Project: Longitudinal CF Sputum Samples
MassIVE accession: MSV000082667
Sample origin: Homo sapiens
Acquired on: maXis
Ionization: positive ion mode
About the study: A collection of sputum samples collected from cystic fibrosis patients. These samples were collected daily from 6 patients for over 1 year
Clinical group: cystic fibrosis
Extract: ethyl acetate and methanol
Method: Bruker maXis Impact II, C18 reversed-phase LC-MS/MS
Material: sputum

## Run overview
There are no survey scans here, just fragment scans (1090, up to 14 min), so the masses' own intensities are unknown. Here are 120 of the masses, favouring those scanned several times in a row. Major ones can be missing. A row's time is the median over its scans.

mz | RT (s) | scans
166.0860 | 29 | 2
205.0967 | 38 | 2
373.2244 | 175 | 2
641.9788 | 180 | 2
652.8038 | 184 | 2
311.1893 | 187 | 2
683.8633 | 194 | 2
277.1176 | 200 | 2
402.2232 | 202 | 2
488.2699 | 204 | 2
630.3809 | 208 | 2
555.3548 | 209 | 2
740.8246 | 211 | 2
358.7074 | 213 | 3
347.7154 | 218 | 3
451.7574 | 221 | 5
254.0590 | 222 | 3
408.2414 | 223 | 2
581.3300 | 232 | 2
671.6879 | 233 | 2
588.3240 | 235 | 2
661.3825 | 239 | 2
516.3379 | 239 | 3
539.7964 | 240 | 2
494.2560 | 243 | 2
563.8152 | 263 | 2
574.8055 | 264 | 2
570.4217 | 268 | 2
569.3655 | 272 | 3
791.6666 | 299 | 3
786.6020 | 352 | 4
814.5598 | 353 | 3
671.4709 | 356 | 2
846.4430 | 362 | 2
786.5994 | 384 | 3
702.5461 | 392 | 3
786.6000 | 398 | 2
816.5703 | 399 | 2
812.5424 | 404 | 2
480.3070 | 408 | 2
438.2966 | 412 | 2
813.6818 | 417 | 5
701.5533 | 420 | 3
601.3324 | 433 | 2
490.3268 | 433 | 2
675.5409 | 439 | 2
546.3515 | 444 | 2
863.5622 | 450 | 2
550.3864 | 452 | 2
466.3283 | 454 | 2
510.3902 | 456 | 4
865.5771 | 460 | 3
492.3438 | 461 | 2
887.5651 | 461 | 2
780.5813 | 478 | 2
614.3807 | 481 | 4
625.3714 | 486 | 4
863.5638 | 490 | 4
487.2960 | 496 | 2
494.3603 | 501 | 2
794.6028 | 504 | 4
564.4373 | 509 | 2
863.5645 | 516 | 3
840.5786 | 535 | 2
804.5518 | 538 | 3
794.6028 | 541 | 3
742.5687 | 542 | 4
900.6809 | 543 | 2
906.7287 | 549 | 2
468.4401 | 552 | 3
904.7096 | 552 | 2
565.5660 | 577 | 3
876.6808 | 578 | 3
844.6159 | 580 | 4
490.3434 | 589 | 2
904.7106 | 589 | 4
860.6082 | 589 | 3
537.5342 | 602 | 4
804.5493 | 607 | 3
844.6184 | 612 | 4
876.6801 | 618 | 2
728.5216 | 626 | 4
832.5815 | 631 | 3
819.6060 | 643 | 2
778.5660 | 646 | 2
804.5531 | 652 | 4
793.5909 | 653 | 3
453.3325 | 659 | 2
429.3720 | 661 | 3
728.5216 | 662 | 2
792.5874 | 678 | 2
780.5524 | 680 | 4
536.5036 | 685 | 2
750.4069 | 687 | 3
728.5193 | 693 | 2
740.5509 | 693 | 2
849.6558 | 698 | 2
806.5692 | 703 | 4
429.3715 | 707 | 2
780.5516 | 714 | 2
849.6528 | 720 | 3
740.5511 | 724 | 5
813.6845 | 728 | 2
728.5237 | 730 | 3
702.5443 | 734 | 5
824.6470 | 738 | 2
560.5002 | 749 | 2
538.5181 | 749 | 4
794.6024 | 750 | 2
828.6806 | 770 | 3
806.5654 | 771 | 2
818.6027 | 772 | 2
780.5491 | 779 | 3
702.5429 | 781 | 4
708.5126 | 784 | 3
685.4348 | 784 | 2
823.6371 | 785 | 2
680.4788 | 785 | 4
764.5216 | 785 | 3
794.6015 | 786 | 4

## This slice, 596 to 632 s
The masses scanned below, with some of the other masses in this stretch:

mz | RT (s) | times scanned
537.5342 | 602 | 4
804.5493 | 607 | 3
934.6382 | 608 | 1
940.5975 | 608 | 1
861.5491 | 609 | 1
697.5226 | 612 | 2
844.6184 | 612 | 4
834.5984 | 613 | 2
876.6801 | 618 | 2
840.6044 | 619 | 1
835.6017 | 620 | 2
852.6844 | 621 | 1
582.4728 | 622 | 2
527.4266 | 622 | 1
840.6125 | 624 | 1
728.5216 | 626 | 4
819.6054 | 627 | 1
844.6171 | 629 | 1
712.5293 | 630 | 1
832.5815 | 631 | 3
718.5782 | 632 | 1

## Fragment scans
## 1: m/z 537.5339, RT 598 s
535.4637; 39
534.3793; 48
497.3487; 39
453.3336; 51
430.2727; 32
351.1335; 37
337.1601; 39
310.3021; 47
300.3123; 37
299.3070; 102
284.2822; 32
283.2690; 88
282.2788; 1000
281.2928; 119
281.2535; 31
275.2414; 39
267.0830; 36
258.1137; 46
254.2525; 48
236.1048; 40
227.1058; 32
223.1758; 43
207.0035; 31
Tentatively N-[2-(hexadecanoylamino)ethyl]hexadecanamide, CCCCCCCCCCCCCCCC(=O)NCCNC(=O)CCCCCCCCCCCCCCC or a related isomer (C34H68N2O2, [M+H]+). This scan alone may not settle the call. Confidence 0.53.
Peak formulas, by exact mass:
282.2788 = C18H36NO+

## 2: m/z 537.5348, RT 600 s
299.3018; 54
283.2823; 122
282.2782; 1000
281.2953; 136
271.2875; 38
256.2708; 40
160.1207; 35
Tentatively N-[2-(hexadecanoylamino)ethyl]hexadecanamide, CCCCCCCCCCCCCCCC(=O)NCCNC(=O)CCCCCCCCCCCCCCC or a related isomer (C34H68N2O2, [M+H]+). Confidence 0.53. Class: Fatty Acyls. This scan alone may not settle the call.
Peak formulas, by exact mass:
282.2782 = C18H36NO+
281.2953 = C18H37N2+

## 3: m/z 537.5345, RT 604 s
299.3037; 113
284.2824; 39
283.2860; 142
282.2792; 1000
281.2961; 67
Tentatively N-[2-(hexadecanoylamino)ethyl]hexadecanamide, CCCCCCCCCCCCCCCC(=O)NCCNC(=O)CCCCCCCCCCCCCCC or a related isomer (C34H68N2O2, [M+H]+). Confidence 0.67. Class: Fatty Acyls.
Peak formulas, by exact mass:
299.3037 = C18H39N2O+
282.2792 = C18H36NO+

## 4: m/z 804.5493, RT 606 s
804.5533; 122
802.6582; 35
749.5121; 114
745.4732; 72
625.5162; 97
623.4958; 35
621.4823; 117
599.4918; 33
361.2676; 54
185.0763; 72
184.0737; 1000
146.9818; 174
Probably PC 38:7, C46H78NO8P, as [M+H]+. Confidence 0.90.
Peak formulas, by exact mass:
804.5533 = precursor
621.4823 = C34H70O7P+

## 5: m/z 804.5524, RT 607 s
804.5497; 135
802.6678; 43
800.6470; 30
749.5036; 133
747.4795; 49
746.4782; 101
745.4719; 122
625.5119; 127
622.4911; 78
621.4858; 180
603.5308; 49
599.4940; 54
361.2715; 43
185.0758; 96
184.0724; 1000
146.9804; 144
Probably PC 38:7, C46H78NO8P, as [M+H]+. Confidence 0.90.
Peak formulas, by exact mass:
804.5497 = precursor
603.5308 = C39H71O4+
361.2715 = C23H37O3+

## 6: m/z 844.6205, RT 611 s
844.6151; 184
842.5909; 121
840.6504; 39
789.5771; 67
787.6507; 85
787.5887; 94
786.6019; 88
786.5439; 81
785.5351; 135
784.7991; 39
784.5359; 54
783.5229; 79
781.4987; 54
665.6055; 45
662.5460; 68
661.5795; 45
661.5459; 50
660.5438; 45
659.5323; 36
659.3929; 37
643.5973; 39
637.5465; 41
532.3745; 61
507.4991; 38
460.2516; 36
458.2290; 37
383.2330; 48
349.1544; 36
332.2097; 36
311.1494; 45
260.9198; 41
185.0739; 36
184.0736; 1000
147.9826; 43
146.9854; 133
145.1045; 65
A weak lead: PC O-42:8, C50H86NO7P, [M+H]+. Confidence 0.69.
Peak formulas, by exact mass:
844.6151 = precursor
789.5771 = C47H82O7P+ loss of C3H5N
786.5439 = C46H77NO7P+ loss of C4H10
660.5438 = C41H75NO3P+
532.3745 = C28H55NO6P+
383.2330 = C21H36O4P+

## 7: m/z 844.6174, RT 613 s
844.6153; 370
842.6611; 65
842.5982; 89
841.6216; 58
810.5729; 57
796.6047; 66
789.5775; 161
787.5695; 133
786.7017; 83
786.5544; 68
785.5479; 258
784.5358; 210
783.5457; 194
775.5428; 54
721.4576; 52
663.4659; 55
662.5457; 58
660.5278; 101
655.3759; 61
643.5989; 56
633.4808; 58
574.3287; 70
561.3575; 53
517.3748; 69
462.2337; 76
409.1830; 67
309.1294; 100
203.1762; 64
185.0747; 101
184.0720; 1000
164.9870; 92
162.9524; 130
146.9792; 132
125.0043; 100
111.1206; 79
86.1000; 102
Best ion formula, uncertain: C48H88NNaO7P+. This scan alone may not settle the call. Confidence 0.87.

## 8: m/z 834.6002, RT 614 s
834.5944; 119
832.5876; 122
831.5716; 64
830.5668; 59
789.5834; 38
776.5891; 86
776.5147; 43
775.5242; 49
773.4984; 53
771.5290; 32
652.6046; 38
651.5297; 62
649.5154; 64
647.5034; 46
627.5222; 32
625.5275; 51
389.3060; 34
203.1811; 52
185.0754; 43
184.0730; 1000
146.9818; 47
Ion C48H85NO8P+, likely [M+H]+ of C48H84NO8P; structure open. Confidence 0.92. Class: Glycerophospholipids.
Peak formulas, by exact mass:
775.5242 = C45H76O8P+ loss of C3H9N
651.5297 = C36H76O7P+
625.5275 = C38H74O4P+

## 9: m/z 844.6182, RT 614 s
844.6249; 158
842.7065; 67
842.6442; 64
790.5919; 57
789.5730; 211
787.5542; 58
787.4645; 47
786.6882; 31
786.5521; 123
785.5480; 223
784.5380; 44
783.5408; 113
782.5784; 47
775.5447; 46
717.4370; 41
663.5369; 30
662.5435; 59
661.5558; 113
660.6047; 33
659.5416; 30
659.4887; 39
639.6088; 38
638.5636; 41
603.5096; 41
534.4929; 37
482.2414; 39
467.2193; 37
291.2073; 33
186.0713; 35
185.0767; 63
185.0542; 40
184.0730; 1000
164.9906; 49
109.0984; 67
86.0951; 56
A weak lead: PC O-42:8, C50H86NO7P, [M+H]+. Confidence 0.58.
Peak formulas, by exact mass:
844.6249 = precursor
786.5521 = C47H79O7P+•
785.5480 = C47H78O7P+ loss of C3H9N
638.5636 = C39H77NO3P+

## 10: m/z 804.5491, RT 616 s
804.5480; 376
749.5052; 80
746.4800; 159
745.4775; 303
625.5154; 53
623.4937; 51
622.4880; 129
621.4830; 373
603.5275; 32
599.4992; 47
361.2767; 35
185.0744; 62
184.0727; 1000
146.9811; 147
Composition C44H80NNaO8P+; not identified further. Confidence 0.98. Class: Glycerophospholipids.
Peak formulas, by exact mass:
804.5480 = precursor
749.5052 = C41H75NaO8P+ loss of C3H5N
746.4800 = C41H72NaO8P+•
745.4775 = C41H71NaO8P+ loss of C3H9N
146.9811 = C2H5NaO4P+

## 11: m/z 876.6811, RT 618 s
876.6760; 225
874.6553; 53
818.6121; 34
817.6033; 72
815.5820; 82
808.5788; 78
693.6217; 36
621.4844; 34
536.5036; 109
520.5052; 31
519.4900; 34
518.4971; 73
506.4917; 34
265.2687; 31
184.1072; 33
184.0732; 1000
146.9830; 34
Probably PC O-44:6, C52H94NO7P, as [M+H]+. Confidence 0.75.
Peak formulas, by exact mass:
876.6760 = precursor
536.5036 = C34H66NO3+

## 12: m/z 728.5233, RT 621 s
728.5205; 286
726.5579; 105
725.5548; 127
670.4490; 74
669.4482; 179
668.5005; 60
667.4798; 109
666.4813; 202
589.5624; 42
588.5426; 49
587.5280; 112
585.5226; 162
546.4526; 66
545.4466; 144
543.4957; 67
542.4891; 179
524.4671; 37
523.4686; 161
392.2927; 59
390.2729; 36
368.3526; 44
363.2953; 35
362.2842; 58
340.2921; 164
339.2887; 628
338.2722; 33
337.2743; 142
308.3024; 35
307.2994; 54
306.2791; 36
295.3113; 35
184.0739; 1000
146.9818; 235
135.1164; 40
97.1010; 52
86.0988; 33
Composition C40H75NO8P+; not identified further. Confidence 0.91.
Peak formulas, by exact mass:
728.5205 = precursor
669.4482 = C37H66O8P+ loss of C3H9N
668.5005 = C38H71NO6P+ loss of C2H4O2
666.4813 = C38H69NO6P+ loss of C2H6O2
585.5226 = C39H69O3+
543.4957 = C33H67O5+
523.4686 = C33H63O4+
368.3526 = C23H46NO2+
362.2842 = C26H36N+
339.2887 = C21H39O3+
307.2994 = C21H39O+
97.1010 = C7H13+

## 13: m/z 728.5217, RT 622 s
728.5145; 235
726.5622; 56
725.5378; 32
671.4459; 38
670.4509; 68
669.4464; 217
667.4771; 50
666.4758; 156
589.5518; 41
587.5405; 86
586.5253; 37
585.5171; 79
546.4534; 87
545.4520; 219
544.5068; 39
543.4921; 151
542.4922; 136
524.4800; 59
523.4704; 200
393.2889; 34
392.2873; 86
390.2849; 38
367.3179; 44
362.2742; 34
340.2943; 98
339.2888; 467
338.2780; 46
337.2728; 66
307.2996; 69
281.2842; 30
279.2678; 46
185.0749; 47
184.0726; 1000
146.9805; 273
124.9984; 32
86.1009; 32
Ion C40H75NO8P+, likely [M+H]+ of C40H74NO8P; structure open. This scan alone may not settle the call. Confidence 0.84.
Peak formulas, by exact mass:
728.5145 = precursor
669.4464 = C37H66O8P+ loss of C3H9N
589.5518 = C39H73O3+
587.5405 = C39H71O3+
542.4922 = C36H64NO2+
524.4800 = C36H62NO+
523.4704 = C33H63O4+
367.3179 = C23H43O3+
339.2888 = C21H39O3+
337.2728 = C21H37O3+
307.2996 = C21H39O+
279.2678 = C19H35O+

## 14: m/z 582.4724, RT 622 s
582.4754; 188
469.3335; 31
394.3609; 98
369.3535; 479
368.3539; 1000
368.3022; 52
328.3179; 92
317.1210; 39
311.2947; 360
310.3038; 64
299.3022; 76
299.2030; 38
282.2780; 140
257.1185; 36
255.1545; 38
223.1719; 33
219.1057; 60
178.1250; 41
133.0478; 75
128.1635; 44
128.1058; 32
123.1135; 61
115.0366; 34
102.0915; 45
Best ion formula, uncertain: C34H64NO6+. This scan alone may not settle the call.

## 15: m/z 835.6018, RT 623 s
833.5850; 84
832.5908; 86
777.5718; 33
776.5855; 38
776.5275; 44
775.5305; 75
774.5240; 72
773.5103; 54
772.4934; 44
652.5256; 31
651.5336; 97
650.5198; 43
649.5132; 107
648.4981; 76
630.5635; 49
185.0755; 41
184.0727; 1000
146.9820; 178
Probably PC 40:6, C48H84NO8P, as [M+H]+. What was isolated is the M+1 isotope of that ion. Confidence 0.70.

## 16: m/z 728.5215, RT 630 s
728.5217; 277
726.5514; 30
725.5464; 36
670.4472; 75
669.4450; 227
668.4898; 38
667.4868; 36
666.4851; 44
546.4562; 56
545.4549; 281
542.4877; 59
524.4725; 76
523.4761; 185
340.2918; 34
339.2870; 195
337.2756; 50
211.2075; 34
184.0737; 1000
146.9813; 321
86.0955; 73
Best ion formula, uncertain: C38H76NNaO8P+. This ion alone may not settle the call. Confidence 0.75.
Peak formulas, by exact mass:
728.5217 = precursor
669.4450 = C35H67NaO8P+ loss of C3H9N
542.4877 = C34H65NNaO2+
146.9813 = C2H5NaO4P+
86.0955 = C5H12N+

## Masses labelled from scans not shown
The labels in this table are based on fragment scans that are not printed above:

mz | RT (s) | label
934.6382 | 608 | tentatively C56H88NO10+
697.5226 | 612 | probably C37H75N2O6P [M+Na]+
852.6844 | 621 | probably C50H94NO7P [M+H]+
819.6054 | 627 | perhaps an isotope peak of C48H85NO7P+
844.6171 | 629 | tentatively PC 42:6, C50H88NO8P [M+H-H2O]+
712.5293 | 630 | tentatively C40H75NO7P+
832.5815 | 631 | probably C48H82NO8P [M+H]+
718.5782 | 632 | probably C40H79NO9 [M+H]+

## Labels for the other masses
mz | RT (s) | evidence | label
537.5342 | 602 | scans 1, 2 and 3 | tentatively N-[2-(hexadecanoylamino)ethyl]hexadecanamide or an isomer, C34H68N2O2 [M+H]+, usually a lab contaminant
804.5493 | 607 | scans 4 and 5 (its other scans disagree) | likely PC 38:7, C46H78NO8P [M+H]+
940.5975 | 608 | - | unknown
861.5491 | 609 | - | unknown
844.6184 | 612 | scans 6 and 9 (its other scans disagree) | tentatively PC O-42:8, C50H86NO7P [M+H]+
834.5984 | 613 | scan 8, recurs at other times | probably C48H84NO8P [M+H]+ (perhaps background, or a peak's tail)
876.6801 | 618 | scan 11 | likely PC O-44:6, C52H94NO7P [M+H]+
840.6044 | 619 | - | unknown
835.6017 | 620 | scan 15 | perhaps an isotope peak of C48H85NO8P+
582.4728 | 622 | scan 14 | tentatively C34H64NO6+
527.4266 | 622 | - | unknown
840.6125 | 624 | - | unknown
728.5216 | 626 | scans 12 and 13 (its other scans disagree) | probably C40H74NO8P [M+H]+